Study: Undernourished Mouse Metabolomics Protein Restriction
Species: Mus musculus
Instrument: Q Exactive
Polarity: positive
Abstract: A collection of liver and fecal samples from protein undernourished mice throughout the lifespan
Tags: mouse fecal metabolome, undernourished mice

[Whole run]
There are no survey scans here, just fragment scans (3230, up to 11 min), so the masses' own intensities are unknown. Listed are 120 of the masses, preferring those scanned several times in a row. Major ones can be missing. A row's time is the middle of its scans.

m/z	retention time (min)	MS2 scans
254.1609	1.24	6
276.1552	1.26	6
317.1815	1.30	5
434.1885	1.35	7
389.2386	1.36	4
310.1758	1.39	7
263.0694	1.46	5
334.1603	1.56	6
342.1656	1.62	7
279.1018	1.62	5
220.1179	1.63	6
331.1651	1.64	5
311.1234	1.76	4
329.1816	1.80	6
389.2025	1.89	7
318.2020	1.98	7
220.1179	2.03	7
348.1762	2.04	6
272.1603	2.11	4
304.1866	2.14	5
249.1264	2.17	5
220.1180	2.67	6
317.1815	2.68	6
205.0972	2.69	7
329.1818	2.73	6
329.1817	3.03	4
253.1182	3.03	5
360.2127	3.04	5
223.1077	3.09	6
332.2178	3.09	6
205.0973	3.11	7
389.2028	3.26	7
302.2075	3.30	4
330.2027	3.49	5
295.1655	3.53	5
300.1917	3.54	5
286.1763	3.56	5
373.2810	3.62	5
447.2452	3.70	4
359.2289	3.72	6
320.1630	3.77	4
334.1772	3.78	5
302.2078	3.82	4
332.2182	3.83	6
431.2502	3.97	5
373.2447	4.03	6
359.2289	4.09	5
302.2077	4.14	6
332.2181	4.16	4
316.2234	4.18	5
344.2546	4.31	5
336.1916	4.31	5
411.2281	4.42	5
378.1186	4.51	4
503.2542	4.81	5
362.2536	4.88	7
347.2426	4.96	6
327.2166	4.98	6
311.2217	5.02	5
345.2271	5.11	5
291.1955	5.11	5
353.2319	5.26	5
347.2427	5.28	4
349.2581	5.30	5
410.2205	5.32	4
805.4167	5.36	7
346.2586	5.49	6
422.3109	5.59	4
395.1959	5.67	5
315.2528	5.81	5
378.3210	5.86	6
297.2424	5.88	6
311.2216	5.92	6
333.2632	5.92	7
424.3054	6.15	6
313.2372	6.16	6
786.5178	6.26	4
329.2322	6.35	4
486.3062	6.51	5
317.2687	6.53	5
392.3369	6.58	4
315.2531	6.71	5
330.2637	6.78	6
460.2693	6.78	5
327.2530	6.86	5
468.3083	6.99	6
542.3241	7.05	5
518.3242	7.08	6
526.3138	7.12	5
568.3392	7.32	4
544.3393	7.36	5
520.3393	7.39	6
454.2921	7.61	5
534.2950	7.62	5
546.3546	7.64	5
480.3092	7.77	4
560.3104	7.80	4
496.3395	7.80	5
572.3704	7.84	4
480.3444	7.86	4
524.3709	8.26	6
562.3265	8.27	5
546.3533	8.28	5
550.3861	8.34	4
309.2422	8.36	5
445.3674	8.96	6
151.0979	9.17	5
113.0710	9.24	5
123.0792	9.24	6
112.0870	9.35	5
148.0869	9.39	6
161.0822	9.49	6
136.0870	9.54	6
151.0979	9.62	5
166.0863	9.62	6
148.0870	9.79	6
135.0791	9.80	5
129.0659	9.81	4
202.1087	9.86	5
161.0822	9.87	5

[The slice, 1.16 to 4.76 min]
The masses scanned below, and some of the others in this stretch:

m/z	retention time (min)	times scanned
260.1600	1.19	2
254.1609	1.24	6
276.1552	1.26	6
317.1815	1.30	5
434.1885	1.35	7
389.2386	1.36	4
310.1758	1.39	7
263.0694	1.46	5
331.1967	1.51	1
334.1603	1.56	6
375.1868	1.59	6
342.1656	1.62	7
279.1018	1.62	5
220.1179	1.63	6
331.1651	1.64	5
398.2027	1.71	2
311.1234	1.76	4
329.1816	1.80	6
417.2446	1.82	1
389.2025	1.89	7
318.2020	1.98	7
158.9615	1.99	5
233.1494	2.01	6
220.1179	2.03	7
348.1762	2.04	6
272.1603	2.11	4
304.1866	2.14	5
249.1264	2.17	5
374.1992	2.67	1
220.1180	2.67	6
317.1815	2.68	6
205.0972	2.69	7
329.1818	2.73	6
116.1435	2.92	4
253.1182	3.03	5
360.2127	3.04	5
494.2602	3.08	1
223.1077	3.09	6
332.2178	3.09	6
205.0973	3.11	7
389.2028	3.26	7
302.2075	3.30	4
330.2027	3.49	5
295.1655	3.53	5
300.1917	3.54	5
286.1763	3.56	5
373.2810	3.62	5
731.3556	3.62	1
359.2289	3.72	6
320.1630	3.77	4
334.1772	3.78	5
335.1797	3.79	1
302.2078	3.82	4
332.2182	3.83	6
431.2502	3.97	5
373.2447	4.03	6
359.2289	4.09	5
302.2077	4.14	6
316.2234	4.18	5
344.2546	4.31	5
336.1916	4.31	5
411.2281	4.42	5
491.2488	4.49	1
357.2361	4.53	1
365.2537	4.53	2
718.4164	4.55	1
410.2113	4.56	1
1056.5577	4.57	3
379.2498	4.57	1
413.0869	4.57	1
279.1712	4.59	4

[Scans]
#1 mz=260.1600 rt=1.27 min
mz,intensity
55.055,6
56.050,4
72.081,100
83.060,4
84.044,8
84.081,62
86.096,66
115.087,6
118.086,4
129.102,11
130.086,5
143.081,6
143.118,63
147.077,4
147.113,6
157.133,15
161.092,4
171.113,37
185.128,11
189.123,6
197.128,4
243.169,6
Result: Tentatively Val-Ala-Ala, CC(NC(=O)C(C)NC(=O)C(N)C(C)C)C(=O)O or a related isomer (C11H21N3O4, [M+H]+).
Peaks: 197.128 C10H17N2O2+ (CH5NO2 lost) | 189.123 C8H17N2O3+ (C3H5NO lost) | 185.128 C9H17N2O2+ (C2H5NO2 lost) | 171.113 C8H15N2O2+ (C3H7NO2 lost) | 161.092 C6H13N2O3+ (C5H9NO lost) | 157.133 C8H17N2O+ (C3H5NO3 lost) | 147.113 C6H15N2O2+ (C5H7NO2 lost) | 147.077 C5H11N2O3+ (C6H11NO lost) | 143.118 C7H15N2O+ (C4H7NO3 lost) | 143.081 C6H11N2O2+ (C5H11NO2 lost) | 130.086 C6H12NO2+ (C5H10N2O2 lost) | 129.102 C6H13N2O+ (C5H9NO3 lost) | 115.087 C5H11N2O+ (C6H11NO3 lost) | 86.096 C5H12N+ (C6H10N2O4 lost) | 84.081 C5H10N+ (C6H12N2O4 lost) | 84.044 C4H6NO+ (C7H16N2O3 lost) | 83.060 C4H7N2+ (C7H15NO4 lost) | 72.081 C4H10N+ (C7H12N2O4 lost) | 55.055 C4H7+

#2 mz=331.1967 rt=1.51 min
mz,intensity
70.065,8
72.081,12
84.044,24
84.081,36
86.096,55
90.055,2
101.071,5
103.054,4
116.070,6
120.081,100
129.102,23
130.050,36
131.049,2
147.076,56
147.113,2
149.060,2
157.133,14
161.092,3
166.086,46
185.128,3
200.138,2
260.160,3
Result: C14H27N4O5+; most likely C14H26N4O5 as [M+H]+. No structure assigned. A better scan would help confirm this.
Possible structures for C14H26N4O5 [M+H]+ (probability): Ala-Leu-Gln, CC(C)CC(NC(=O)C(C)N)C(=O)NC(CCC(N)=O)C(=O)O (0.08) | Ile-Ala-Gln, CCC(C)C(N)C(=O)NC(C)C(=O)NC(CCC(N)=O)C(=O)O (0.04) | Leu-Ala-Gln, CC(C)CC(N)C(=O)NC(C)C(=O)NC(CCC(N)=O)C(=O)O (0.04) | Ala-Ile-Gln, CCC(C)C(NC(=O)C(C)N)C(=O)NC(CCC(N)=O)C(=O)O (0.04) | not listed (0.80)
Peaks: 166.086 C9H12NO2+ (C5H15N3O3 lost) | 157.133 C8H17N2O+ (C6H10N2O4 lost) | 147.076 C5H11N2O3+ (C9H16N2O2 lost) | 130.050 C5H8NO3+ | 129.102 C6H13N2O+ | 120.081 C8H10N+ | 116.070 C5H10NO2+ | 103.054 C8H7+ | 101.071 C4H9N2O+ | 86.096 C5H12N+ | 84.081 C5H10N+ | 84.044 C4H6NO+ | 72.081 C4H10N+ | 70.065 C4H8N+

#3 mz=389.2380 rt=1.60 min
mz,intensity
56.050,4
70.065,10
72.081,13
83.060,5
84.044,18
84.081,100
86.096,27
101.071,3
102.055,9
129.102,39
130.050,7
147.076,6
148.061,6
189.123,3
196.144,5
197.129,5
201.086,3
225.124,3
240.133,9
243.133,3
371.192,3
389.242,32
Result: Tentatively glutamylleucyllysine, CC(C)CC(NC(=O)C(N)CCC(=O)O)C(=O)NC(CCCCN)C(=O)O or a related isomer (C17H32N4O6, [M+H]+). Likely class: Polypeptides.
Possible structures for C17H32N4O6 [M+H]+ (probability): glutamylleucyllysine, CC(C)CC(NC(=O)C(N)CCC(=O)O)C(=O)NC(CCCCN)C(=O)O (0.21) | leucylglutamyllysine, CC(C)CC(N)C(=O)NC(CCC(=O)O)C(=O)NC(CCCCN)C(=O)O (0.09) | glutamylisoleucyllysine, CCC(C)C(NC(=O)C(N)CCC(=O)O)C(=O)NC(CCCCN)C(=O)O (0.06) | IEK, CCC(C)C(N)C(=O)NC(CCC(=O)O)C(=O)NC(CCCCN)C(=O)O (0.04) | not listed (0.60)
Peaks: 389.242 C17H33N4O6+ precursor | 240.133 C11H18N3O3+ (C6H15NO3 lost) | 197.129 C10H17N2O2+ (C7H16N2O4 lost) | 196.144 C10H18N3O+ (C7H15NO5 lost) | 148.061 C5H10NO4+ | 147.076 C5H11N2O3+ | 130.050 C5H8NO3+ | 129.102 C6H13N2O+ | 102.055 C4H8NO2+ | 86.096 C5H12N+ | 84.081 C5H10N+ | 84.044 C4H6NO+ | 83.060 C4H7N2+ | 72.081 C4H10N+ | 70.065 C4H8N+

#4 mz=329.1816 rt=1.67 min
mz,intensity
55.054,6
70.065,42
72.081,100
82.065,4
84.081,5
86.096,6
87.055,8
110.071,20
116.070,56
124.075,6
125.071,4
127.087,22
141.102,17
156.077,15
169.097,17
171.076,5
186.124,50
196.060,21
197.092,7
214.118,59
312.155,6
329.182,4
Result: Tentatively Asn-Val-Pro, CC(C)C(NC(=O)C(N)CC(N)=O)C(=O)N1CCCC1C(=O)O or a related isomer (C14H24N4O5, [M+H]+).
Peaks: 329.182 C14H25N4O5+ precursor | 312.155 C14H22N3O5+ (NH3 lost) | 214.118 C9H16N3O3+ (C5H9NO2 lost) | 197.092 C9H13N2O3+ (C5H12N2O2 lost) | 196.060 C9H10NO4+ (C5H15N3O lost) | 186.124 C8H16N3O2+ (C6H9NO3 lost) | 171.076 C7H11N2O3+ (C7H14N2O2 lost) | 169.097 C8H13N2O2+ (C6H12N2O3 lost) | 156.077 C6H10N3O2+ (C8H15NO3 lost) | 141.102 C7H13N2O+ (C7H12N2O4 lost) | 127.087 C6H11N2O+ | 124.075 C7H10NO+ | 116.070 C5H10NO2+ | 110.071 C5H8N3+ | 87.055 C3H7N2O+ | 86.096 C5H12N+ | 84.081 C5H10N+ | 72.081 C4H10N+ | 70.065 C4H8N+ | 55.054 C4H7+

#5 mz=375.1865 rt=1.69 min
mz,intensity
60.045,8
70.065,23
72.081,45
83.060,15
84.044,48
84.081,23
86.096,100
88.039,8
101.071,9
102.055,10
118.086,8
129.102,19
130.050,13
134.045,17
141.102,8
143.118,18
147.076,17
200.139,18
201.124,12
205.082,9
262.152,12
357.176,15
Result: Tentatively Leu-Asn-Glu, CC(C)CC(N)C(=O)NC(CC(N)=O)C(=O)NC(CCC(=O)O)C(=O)O or a related isomer (C15H26N4O7, [M+H]+).
Peaks: 357.176 C15H25N4O6+ (H2O lost) | 205.082 C7H13N2O5+ (C8H14N2O2 lost) | 201.124 C9H17N2O3+ (C6H10N2O4 lost) | 200.139 C9H18N3O2+ (C6H9NO5 lost) | 147.076 C5H11N2O3+ | 143.118 C7H15N2O+ | 141.102 C7H13N2O+ | 134.045 C4H8NO4+ | 130.050 C5H8NO3+ | 129.102 C6H13N2O+ | 118.086 C5H12NO2+ | 102.055 C4H8NO2+ | 101.071 C4H9N2O+ | 88.039 C3H6NO2+ | 86.096 C5H12N+ | 84.081 C5H10N+ | 84.044 C4H6NO+ | 83.060 C4H7N2+ | 72.081 C4H10N+ | 70.065 C4H8N+ | 60.045 C2H6NO+

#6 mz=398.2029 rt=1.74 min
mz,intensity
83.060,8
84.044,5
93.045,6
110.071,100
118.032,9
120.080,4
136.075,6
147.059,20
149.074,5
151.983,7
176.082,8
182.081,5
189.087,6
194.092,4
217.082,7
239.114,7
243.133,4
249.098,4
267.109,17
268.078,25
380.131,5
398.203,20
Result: C17H28N5O6+; most likely C17H27N5O6 as [M+H]+. No structure assigned.
Possible structures for C17H27N5O6 [M+H]+ (probability): CCC(C)C(NC(=O)C(CCC(=O)O)NC(=O)C(N)Cc1cnc[nH]1)C(=O)O (0.08) | CC(C)CC(NC(=O)C(CCC(=O)O)NC(=O)C(N)Cc1cnc[nH]1)C(=O)O (0.06) | not listed (0.86)
Peaks: 398.203 C17H28N5O6+ precursor | 267.109 C11H15N4O4+ (C6H13NO2 lost) | 243.133 C11H19N2O4+ (C6H9N3O2 lost) | 239.114 C10H15N4O3+ (C7H13NO3 lost) | 217.082 C8H13N2O5+ (C9H15N3O lost) | 194.092 C9H12N3O2+ | 189.087 C7H13N2O4+ | 182.081 C9H12NO3+ | 176.082 C9H10N3O+ | 136.075 C8H10NO+ | 110.071 C5H8N3+ | 93.045 C5H5N2+ | 84.044 C4H6NO+ | 83.060 C4H7N2+

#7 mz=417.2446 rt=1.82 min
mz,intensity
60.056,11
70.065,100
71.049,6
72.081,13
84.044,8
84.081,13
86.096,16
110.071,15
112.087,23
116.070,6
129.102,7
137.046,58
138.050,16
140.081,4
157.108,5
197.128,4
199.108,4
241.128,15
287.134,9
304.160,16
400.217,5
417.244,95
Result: Tentatively Arg-Glu-Ile, CCC(C)C(NC(=O)C(CCC(=O)O)NC(=O)C(N)CCCN=C(N)N)C(=O)O or a related isomer (C17H32N6O6, [M+H]+).
Possible structures for C17H32N6O6 [M+H]+ (probability): Arg-Glu-Ile, CCC(C)C(NC(=O)C(CCC(=O)O)NC(=O)C(N)CCCN=C(N)N)C(=O)O (0.07) | Arg-Glu-Leu, CC(C)CC(NC(=O)C(CCC(=O)O)NC(=O)C(N)CCCN=C(N)N)C(=O)O (0.03) | not listed (0.90)
Peaks: 417.244 C17H33N6O6+ precursor | 304.160 C11H22N5O5+ (C6H11NO lost) | 287.134 C11H19N4O5+ (C6H14N2O lost) | 241.128 C10H17N4O3+ (C7H16N2O3 lost) | 199.108 C9H15N2O3+ | 197.128 C10H17N2O2+ | 157.108 C6H13N4O+ | 140.081 C6H10N3O+ | 137.046 C5H5N4O+ | 129.102 C6H13N2O+ | 116.070 C5H10NO2+ | 112.087 C5H10N3+ | 110.071 C5H8N3+ | 86.096 C5H12N+ | 84.081 C5H10N+ | 84.044 C4H6NO+ | 72.081 C4H10N+ | 71.049 C4H7O+ | 70.065 C4H8N+

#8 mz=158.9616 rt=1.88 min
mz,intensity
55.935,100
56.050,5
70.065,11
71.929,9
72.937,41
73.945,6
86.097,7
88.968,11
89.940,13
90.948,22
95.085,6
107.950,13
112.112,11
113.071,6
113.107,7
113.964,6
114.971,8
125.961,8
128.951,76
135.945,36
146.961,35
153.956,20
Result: Reads as salt cluster ion.

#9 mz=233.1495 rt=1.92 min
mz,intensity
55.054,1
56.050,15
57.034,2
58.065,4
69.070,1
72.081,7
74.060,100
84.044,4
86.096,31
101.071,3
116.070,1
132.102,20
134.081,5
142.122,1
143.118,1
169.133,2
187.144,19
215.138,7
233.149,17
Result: C10H21N2O4+; most likely C10H20N2O4 as [M+H]+. No structure assigned. Likely class: Carboxylic acids and derivatives.
Peaks: 233.149 C10H21N2O4+ precursor | 215.138 C10H19N2O3+ (H2O lost) | 187.144 C9H19N2O2+ (CH2O2 lost) | 134.081 C5H12NO3+ (C5H9NO lost) | 132.102 C6H14NO2+ (C4H7NO2 lost) | 86.096 C5H12N+ (C5H9NO4 lost) | 74.060 C3H8NO+ (C7H13NO3 lost) | 72.081 C4H10N+ (C6H11NO4 lost) | 58.065 C3H8N+ (C7H13NO4 lost) | 56.050 C3H6N+ (C7H15NO4 lost)

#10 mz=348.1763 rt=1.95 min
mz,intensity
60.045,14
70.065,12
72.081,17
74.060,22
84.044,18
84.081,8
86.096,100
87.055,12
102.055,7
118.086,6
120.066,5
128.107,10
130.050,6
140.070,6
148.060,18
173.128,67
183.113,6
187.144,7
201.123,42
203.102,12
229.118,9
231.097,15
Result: C14H26N3O7+; most likely C14H25N3O7 as [M+H]+. No structure assigned. Likely class: Polypeptides.
Possible structures for C14H25N3O7 [M+H]+ (probability): Leu-Ser-Glu, CC(C)CC(N)C(=O)NC(CO)C(=O)NC(CCC(=O)O)C(=O)O (0.17) | not listed (0.83)
Peaks: 231.097 C9H15N2O5+ (C5H11NO2 lost) | 229.118 C10H17N2O4+ (C4H9NO3 lost) | 203.102 C8H15N2O4+ (C6H11NO3 lost) | 201.123 C9H17N2O3+ (C5H9NO4 lost) | 187.144 C9H19N2O2+ (C5H7NO5 lost) | 183.113 C9H15N2O2+ (C5H11NO5 lost) | 173.128 C8H17N2O2+ (C6H9NO5 lost) | 148.060 C5H10NO4+ | 140.070 C7H10NO2+ | 130.050 C5H8NO3+ | 128.107 C7H14NO+ | 120.066 C4H10NO3+ | 118.086 C5H12NO2+ | 102.055 C4H8NO2+ | 87.055 C3H7N2O+ | 86.096 C5H12N+ | 84.081 C5H10N+ | 84.044 C4H6NO+ | 74.060 C3H8NO+ | 72.081 C4H10N+ | 70.065 C4H8N+ | 60.045 C2H6NO+

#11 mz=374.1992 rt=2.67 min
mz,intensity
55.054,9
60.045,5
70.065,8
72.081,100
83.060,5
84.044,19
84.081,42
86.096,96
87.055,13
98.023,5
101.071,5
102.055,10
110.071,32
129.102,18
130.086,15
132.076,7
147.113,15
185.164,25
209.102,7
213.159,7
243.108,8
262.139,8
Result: Small ions: 147.113 C6H15N2O2+, 130.086 C6H12NO2+, 129.102 C6H13N2O+, 110.071 C5H8N3+, 102.055 C4H8NO2+, 87.055 C3H7N2O+, 86.096 C5H12N+, 84.081 C5H10N+, 84.044 C4H6NO+, 83.060 C4H7N2+, 72.081 C4H10N+, 70.065 C4H8N+, 60.045 C2H6NO+, 55.054 C4H7+. Possible markers: 110.071 (histidine immonium), 86.096 (leucine or isoleucine immonium), 84.081 (lysine or pipecolate immonium).

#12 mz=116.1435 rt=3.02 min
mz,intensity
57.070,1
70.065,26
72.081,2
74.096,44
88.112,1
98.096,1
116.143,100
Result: C7H18N+; most likely C7H17N as [M+H]+. No structure assigned. Likely class: Organonitrogen compounds.
Peaks: 116.143 C7H18N+ precursor | 74.096 C4H12N+ (C3H6 lost)

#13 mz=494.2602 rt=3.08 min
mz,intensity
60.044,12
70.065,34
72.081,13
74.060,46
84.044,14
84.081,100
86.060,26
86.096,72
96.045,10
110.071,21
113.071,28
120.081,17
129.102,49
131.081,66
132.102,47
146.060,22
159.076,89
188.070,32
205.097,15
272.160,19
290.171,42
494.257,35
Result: C23H36N5O7+; most likely C23H35N5O7 as [M+H]+. No structure assigned. A better scan would help confirm this.
Possible structures for C23H35N5O7 [M+H]+ (probability): CC(NC(=O)C(CCC(=O)O)NC(=O)C(N)CCCCN)C(=O)NC(Cc1ccccc1)C(=O)O (in silico) (0.17) | not listed (0.83)
Peaks: 494.257 C23H36N5O7+ precursor | 290.171 C12H24N3O5+ | 272.160 C12H22N3O4+ | 205.097 C11H13N2O2+ | 188.070 C11H10NO2+ | 159.076 C6H11N2O3+ | 146.060 C9H8NO+ | 132.102 C6H14NO2+ | 131.081 C5H11N2O2+ | 129.102 C6H13N2O+ | 120.081 C8H10N+ | 113.071 C5H9N2O+ | 110.071 C5H8N3+ | 96.045 C5H6NO+ | 86.096 C5H12N+ | 86.060 C4H8NO+ | 84.081 C5H10N+ | 84.044 C4H6NO+ | 74.060 C3H8NO+ | 72.081 C4H10N+ | 70.065 C4H8N+ | 60.044 C2H6NO+

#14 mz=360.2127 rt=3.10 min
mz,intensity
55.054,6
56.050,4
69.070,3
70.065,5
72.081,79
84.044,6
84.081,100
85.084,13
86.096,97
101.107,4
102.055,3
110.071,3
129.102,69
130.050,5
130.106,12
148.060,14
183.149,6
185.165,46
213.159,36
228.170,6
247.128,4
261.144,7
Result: C16H30N3O6+; most likely C16H29N3O6 as [M+H]+. No structure assigned.
Possible structures for C16H29N3O6 [M+H]+ (probability): Val-Ile-Glu, CCC(C)C(NC(=O)C(N)C(C)C)C(=O)NC(CCC(=O)O)C(=O)O (0.06) | Leu-Val-Glu, CC(C)CC(N)C(=O)NC(C(=O)NC(CCC(=O)O)C(=O)O)C(C)C (0.04) | Ile-Val-Glu, CCC(C)C(N)C(=O)NC(C(=O)NC(CCC(=O)O)C(=O)O)C(C)C (0.04) | not listed (0.86)
Peaks: 261.144 C11H21N2O5+ (C5H9NO lost) | 228.170 C11H22N3O2+ (C5H8O4 lost) | 213.159 C11H21N2O2+ (C5H9NO4 lost) | 185.165 C10H21N2O+ (C6H9NO5 lost) | 183.149 C10H19N2O+ (C6H11NO5 lost) | 148.060 C5H10NO4+ | 130.050 C5H8NO3+ | 129.102 C6H13N2O+ | 101.107 C5H13N2+ | 86.096 C5H12N+ | 84.081 C5H10N+ | 84.044 C4H6NO+ | 72.081 C4H10N+ | 70.065 C4H8N+ | 55.054 C4H7+

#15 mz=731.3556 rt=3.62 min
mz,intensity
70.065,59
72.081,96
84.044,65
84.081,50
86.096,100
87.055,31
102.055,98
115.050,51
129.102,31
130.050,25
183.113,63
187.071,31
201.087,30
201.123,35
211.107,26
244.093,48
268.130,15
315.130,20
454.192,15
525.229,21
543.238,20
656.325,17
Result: Best ion formula, uncertain: C30H51N8O13+.
Peaks: 656.325 C28H46N7O11+ (C2H5NO2 lost) | 244.093 C9H14N3O5+ | 211.107 C10H15N2O3+ | 201.123 C9H17N2O3+ | 201.087 C8H13N2O4+ | 187.071 C7H11N2O4+ | 183.113 C9H15N2O2+ | 130.050 C5H8NO3+ | 129.102 C6H13N2O+ | 115.050 C4H7N2O2+ | 102.055 C4H8NO2+ | 87.055 C3H7N2O+ | 86.096 C5H12N+ | 84.081 C5H10N+ | 84.044 C4H6NO+ | 72.081 C4H10N+ | 70.065 C4H8N+

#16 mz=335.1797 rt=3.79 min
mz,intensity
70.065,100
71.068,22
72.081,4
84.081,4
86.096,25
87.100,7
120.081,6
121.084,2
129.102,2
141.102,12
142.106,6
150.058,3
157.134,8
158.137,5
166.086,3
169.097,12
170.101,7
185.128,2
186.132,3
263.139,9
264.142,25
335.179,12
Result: Tentatively Ala-Pro-Phe, CC(N)C(=O)N1CCCC1C(=O)NC(Cc1ccccc1)C(=O)O or a related isomer (C17H23N3O4, [M+H]+). What was isolated is the M+1 isotope of that ion.

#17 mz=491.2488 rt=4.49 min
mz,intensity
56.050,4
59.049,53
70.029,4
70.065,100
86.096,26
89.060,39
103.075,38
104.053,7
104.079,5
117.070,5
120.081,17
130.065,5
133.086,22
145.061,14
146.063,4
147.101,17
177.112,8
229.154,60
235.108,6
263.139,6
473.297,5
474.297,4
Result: Small ions: 147.101 C7H15O3+, 145.061 C5H9N2O3+, 133.086 C6H13O3+, 130.065 C9H8N+, 120.081 C8H10N+, 117.070 C9H9+, 103.075 C5H11O2+, 89.060 C4H9O2+, 86.096 C5H12N+, 70.065 C4H8N+, 59.049 C3H7O+. Possible markers: 133.086 (polyethylene glycol unit), 120.081 (phenylalanine immonium), 89.060 (polyethylene glycol unit).

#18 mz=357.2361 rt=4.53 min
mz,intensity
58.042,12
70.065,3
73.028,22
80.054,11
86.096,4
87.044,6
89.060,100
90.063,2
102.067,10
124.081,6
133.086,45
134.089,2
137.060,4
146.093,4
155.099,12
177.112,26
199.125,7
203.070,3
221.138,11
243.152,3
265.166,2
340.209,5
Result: Small ions: 133.086 C6H13O3+, 89.060 C4H9O2+, 87.044 C4H7O2+, 73.028 C3H5O2+. Possible markers: 133.086 (polyethylene glycol unit), 89.060 (polyethylene glycol unit).

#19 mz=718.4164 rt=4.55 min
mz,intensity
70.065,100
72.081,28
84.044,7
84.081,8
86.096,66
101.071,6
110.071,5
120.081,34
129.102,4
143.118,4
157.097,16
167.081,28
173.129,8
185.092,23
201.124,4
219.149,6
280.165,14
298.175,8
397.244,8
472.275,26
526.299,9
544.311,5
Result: C35H56N7O9+; most likely C35H55N7O9 as [M+H]+. No structure assigned.
Peaks: 472.275 C21H38N5O7+ | 298.175 C14H24N3O4+ | 280.165 C14H22N3O3+ | 219.149 C13H19N2O+ | 185.092 C8H13N2O3+ | 173.129 C8H17N2O2+ | 167.081 C8H11N2O2+ | 157.097 C7H13N2O2+ | 143.118 C7H15N2O+ | 120.081 C8H10N+ | 110.071 C5H8N3+ | 101.071 C4H9N2O+ | 86.096 C5H12N+ | 84.081 C5H10N+ | 84.044 C4H6NO+ | 72.081 C4H10N+ | 70.065 C4H8N+

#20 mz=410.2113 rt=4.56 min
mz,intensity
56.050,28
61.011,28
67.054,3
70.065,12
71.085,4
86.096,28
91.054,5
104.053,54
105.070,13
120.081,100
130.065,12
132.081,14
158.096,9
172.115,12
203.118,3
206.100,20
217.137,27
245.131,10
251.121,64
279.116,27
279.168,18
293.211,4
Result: C20H32N3O4S+; most likely C20H31N3O4S as [M+H]+. No structure assigned.
Peaks: 293.211 C18H29O3+ (C2H3N3OS lost) | 279.116 C14H19N2O2S+ (C6H13NO2 lost) | 251.121 C13H19N2OS+ (C7H13NO3 lost) | 217.137 C10H21N2OS+ (C10H11NO3 lost) | 206.100 C12H16NS+ | 172.115 C9H18NS+ | 158.096 C11H12N+ | 132.081 C9H10N+ | 130.065 C9H8N+ | 120.081 C8H10N+ | 105.070 C8H9+ | 104.053 C4H10NS+ | 91.054 C7H7+ | 86.096 C5H12N+ | 71.085 C5H11+ | 70.065 C4H8N+ | 61.011 C2H5S+ | 56.050 C3H6N+

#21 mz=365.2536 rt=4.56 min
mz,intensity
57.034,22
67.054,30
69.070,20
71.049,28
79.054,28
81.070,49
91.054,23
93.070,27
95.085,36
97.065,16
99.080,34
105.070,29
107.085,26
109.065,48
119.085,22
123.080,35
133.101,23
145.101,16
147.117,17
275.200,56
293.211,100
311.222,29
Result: C18H37O7+; most likely C18H36O7 as [M+H]+. No structure assigned.
Peaks: 311.222 C18H31O4+ (3 H2O lost) | 293.211 C18H29O3+ | 275.200 C18H27O2+ | 147.117 C11H15+ | 145.101 C11H13+ | 133.101 C10H13+ | 123.080 C8H11O+ | 119.085 C9H11+ | 109.065 C7H9O+ | 107.085 C8H11+ | 105.070 C8H9+ | 99.080 C6H11O+ | 97.065 C6H9O+ | 95.085 C7H11+ | 93.070 C7H9+ | 91.054 C7H7+ | 81.070 C6H9+ | 79.054 C6H7+ | 71.049 C4H7O+ | 69.070 C5H9+ | 67.054 C5H7+ | 57.034 C3H5O+

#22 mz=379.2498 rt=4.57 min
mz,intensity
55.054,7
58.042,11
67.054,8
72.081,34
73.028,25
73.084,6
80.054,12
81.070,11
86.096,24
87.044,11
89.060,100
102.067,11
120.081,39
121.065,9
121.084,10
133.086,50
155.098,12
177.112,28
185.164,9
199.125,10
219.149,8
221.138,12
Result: Small ions: 133.086 C6H13O3+, 121.065 C8H9O+, 120.081 C8H10N+, 89.060 C4H9O2+, 87.044 C4H7O2+, 86.096 C5H12N+, 81.070 C6H9+, 73.028 C3H5O2+, 72.081 C4H10N+, 67.054 C5H7+, 55.054 C4H7+. Possible markers: 133.086 (polyethylene glycol unit), 120.081 (phenylalanine immonium), 89.060 (polyethylene glycol unit).

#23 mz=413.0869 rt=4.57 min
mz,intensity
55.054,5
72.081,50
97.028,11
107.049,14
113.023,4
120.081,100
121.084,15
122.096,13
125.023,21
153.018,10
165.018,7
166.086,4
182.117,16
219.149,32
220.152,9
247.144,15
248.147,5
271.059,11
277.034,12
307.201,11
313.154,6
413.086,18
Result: Small ions: 125.023 C6H5O3+, 122.096 C8H12N+, 120.081 C8H10N+, 107.049 C7H7O+, 97.028 C5H5O2+, 72.081 C4H10N+, 55.054 C4H7+. Possible markers: 120.081 (phenylalanine immonium).

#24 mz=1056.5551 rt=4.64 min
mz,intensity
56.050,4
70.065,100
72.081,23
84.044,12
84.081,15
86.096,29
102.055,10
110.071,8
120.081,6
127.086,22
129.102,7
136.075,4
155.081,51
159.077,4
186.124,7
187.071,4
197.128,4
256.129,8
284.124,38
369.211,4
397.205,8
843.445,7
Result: Best ion formula, uncertain: C46H78N11O17+.
Peaks: 284.124 C12H18N3O5+ | 256.129 C11H18N3O4+ | 197.128 C10H17N2O2+ | 186.124 C8H16N3O2+ | 159.077 C6H11N2O3+ | 155.081 C7H11N2O2+ | 129.102 C6H13N2O+ | 127.086 C6H11N2O+ | 120.081 C8H10N+ | 110.071 C5H8N3+ | 102.055 C4H8NO2+ | 86.096 C5H12N+ | 84.081 C5H10N+ | 84.044 C4H6NO+ | 72.081 C4H10N+ | 70.065 C4H8N+ | 56.050 C3H6N+

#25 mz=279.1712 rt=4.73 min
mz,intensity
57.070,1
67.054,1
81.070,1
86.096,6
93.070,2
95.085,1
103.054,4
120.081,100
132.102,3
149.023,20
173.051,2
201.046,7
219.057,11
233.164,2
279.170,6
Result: C15H23N2O3+; most likely C15H22N2O3 as [M+H]+. No structure assigned.
Possible structures for C15H22N2O3 [M+H]+ (probability): H-Leu-Phe-OH, CC(C)CC(N)C(=O)NC(Cc1ccccc1)C(=O)O (0.12) | H-Phe-Leu-OH, CC(C)CC(NC(=O)C(N)Cc1ccccc1)C(=O)O (0.06) | H-Ile-Phe, CCC(C)C(N)C(=O)NC(Cc1ccccc1)C(=O)O (0.05) | Phenylalanylisoleucine, CCC(C)C(NC(=O)C(N)Cc1ccccc1)C(=O)O (0.03) | not listed (0.74)
Peaks: 279.170 C15H23N2O3+ precursor | 149.023 C8H5O3+ (C7H18N2 lost) | 120.081 C8H10N+ (C7H13NO3 lost) | 103.054 C8H7+ (C7H16N2O3 lost) | 86.096 C5H12N+ (C10H11NO3 lost)

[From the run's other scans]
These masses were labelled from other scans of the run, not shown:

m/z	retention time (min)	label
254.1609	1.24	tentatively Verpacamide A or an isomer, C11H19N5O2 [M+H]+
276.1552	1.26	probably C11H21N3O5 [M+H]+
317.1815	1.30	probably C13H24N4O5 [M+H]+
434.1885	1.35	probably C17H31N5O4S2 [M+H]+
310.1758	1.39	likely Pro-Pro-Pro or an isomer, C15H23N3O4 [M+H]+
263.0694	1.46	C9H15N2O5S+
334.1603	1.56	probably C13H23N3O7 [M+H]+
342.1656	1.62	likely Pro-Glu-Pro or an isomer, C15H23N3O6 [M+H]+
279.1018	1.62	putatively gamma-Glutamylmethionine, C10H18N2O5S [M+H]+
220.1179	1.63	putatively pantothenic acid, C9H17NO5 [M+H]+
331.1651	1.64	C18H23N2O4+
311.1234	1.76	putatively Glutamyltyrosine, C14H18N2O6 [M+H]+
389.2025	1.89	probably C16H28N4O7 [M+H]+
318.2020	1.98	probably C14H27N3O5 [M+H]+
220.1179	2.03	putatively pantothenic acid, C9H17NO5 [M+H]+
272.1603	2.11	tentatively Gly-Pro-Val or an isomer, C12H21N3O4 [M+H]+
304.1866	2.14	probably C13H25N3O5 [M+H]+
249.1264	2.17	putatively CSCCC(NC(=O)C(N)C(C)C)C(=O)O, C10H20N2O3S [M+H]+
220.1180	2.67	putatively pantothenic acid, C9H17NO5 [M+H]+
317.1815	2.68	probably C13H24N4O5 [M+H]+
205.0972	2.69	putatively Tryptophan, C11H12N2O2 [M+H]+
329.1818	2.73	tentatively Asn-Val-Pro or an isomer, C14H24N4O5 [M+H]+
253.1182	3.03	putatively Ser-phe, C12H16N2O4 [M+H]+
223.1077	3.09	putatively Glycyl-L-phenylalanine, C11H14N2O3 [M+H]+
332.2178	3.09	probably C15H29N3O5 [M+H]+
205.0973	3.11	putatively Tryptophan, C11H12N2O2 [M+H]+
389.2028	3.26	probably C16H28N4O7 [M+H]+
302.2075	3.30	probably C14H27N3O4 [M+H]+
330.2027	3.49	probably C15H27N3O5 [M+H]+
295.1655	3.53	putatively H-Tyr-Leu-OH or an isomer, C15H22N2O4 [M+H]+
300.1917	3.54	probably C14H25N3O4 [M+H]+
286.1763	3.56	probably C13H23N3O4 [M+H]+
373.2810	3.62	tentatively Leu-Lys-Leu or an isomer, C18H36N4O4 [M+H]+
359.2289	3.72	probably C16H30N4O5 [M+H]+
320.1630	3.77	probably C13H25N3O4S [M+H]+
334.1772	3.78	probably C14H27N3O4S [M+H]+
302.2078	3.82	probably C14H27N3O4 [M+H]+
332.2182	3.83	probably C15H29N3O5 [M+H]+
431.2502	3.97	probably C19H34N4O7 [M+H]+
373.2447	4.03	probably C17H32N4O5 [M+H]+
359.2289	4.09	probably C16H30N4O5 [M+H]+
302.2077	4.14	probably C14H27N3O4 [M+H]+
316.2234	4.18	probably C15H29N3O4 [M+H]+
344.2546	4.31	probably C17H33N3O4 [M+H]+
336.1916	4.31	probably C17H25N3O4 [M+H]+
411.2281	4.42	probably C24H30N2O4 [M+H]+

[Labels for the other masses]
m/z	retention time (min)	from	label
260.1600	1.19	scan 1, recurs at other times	tentatively Val-Ala-Ala or an isomer, C11H21N3O4 [M+H]+ (perhaps background, or a peak's tail)
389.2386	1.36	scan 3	tentatively glutamylleucyllysine or an isomer, C17H32N4O6 [M+H]+
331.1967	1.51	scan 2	probably C14H26N4O5 [M+H]+
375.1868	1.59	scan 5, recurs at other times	tentatively Leu-Asn-Glu or an isomer, C15H26N4O7 [M+H]+ (perhaps background, or a peak's tail)
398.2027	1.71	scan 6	probably C17H27N5O6 [M+H]+
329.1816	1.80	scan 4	tentatively Asn-Val-Pro or an isomer, C14H24N4O5 [M+H]+
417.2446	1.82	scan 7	tentatively Arg-Glu-Ile or an isomer, C17H32N6O6 [M+H]+
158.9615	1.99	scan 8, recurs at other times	probably a salt cluster ion (perhaps background, or a peak's tail)
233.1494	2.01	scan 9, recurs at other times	probably C10H20N2O4 [M+H]+ (perhaps background, or a peak's tail)
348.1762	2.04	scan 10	probably C14H25N3O7 [M+H]+
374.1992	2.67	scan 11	unassigned
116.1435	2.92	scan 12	probably C7H17N [M+H]+
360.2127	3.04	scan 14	probably C16H29N3O6 [M+H]+
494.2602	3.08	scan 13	probably C23H35N5O7 [M+H]+
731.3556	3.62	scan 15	tentatively C30H51N8O13+
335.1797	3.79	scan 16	perhaps an isotope peak of C17H24N3O4+
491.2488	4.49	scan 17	unassigned
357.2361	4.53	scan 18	unassigned
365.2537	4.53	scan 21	probably C18H36O7 [M+H]+
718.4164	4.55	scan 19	probably C35H55N7O9 [M+H]+
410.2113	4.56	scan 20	probably C20H31N3O4S [M+H]+
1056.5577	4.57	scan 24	tentatively C46H78N11O17+
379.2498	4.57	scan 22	unassigned
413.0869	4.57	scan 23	unassigned
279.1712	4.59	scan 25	probably C15H22N2O3 [M+H]+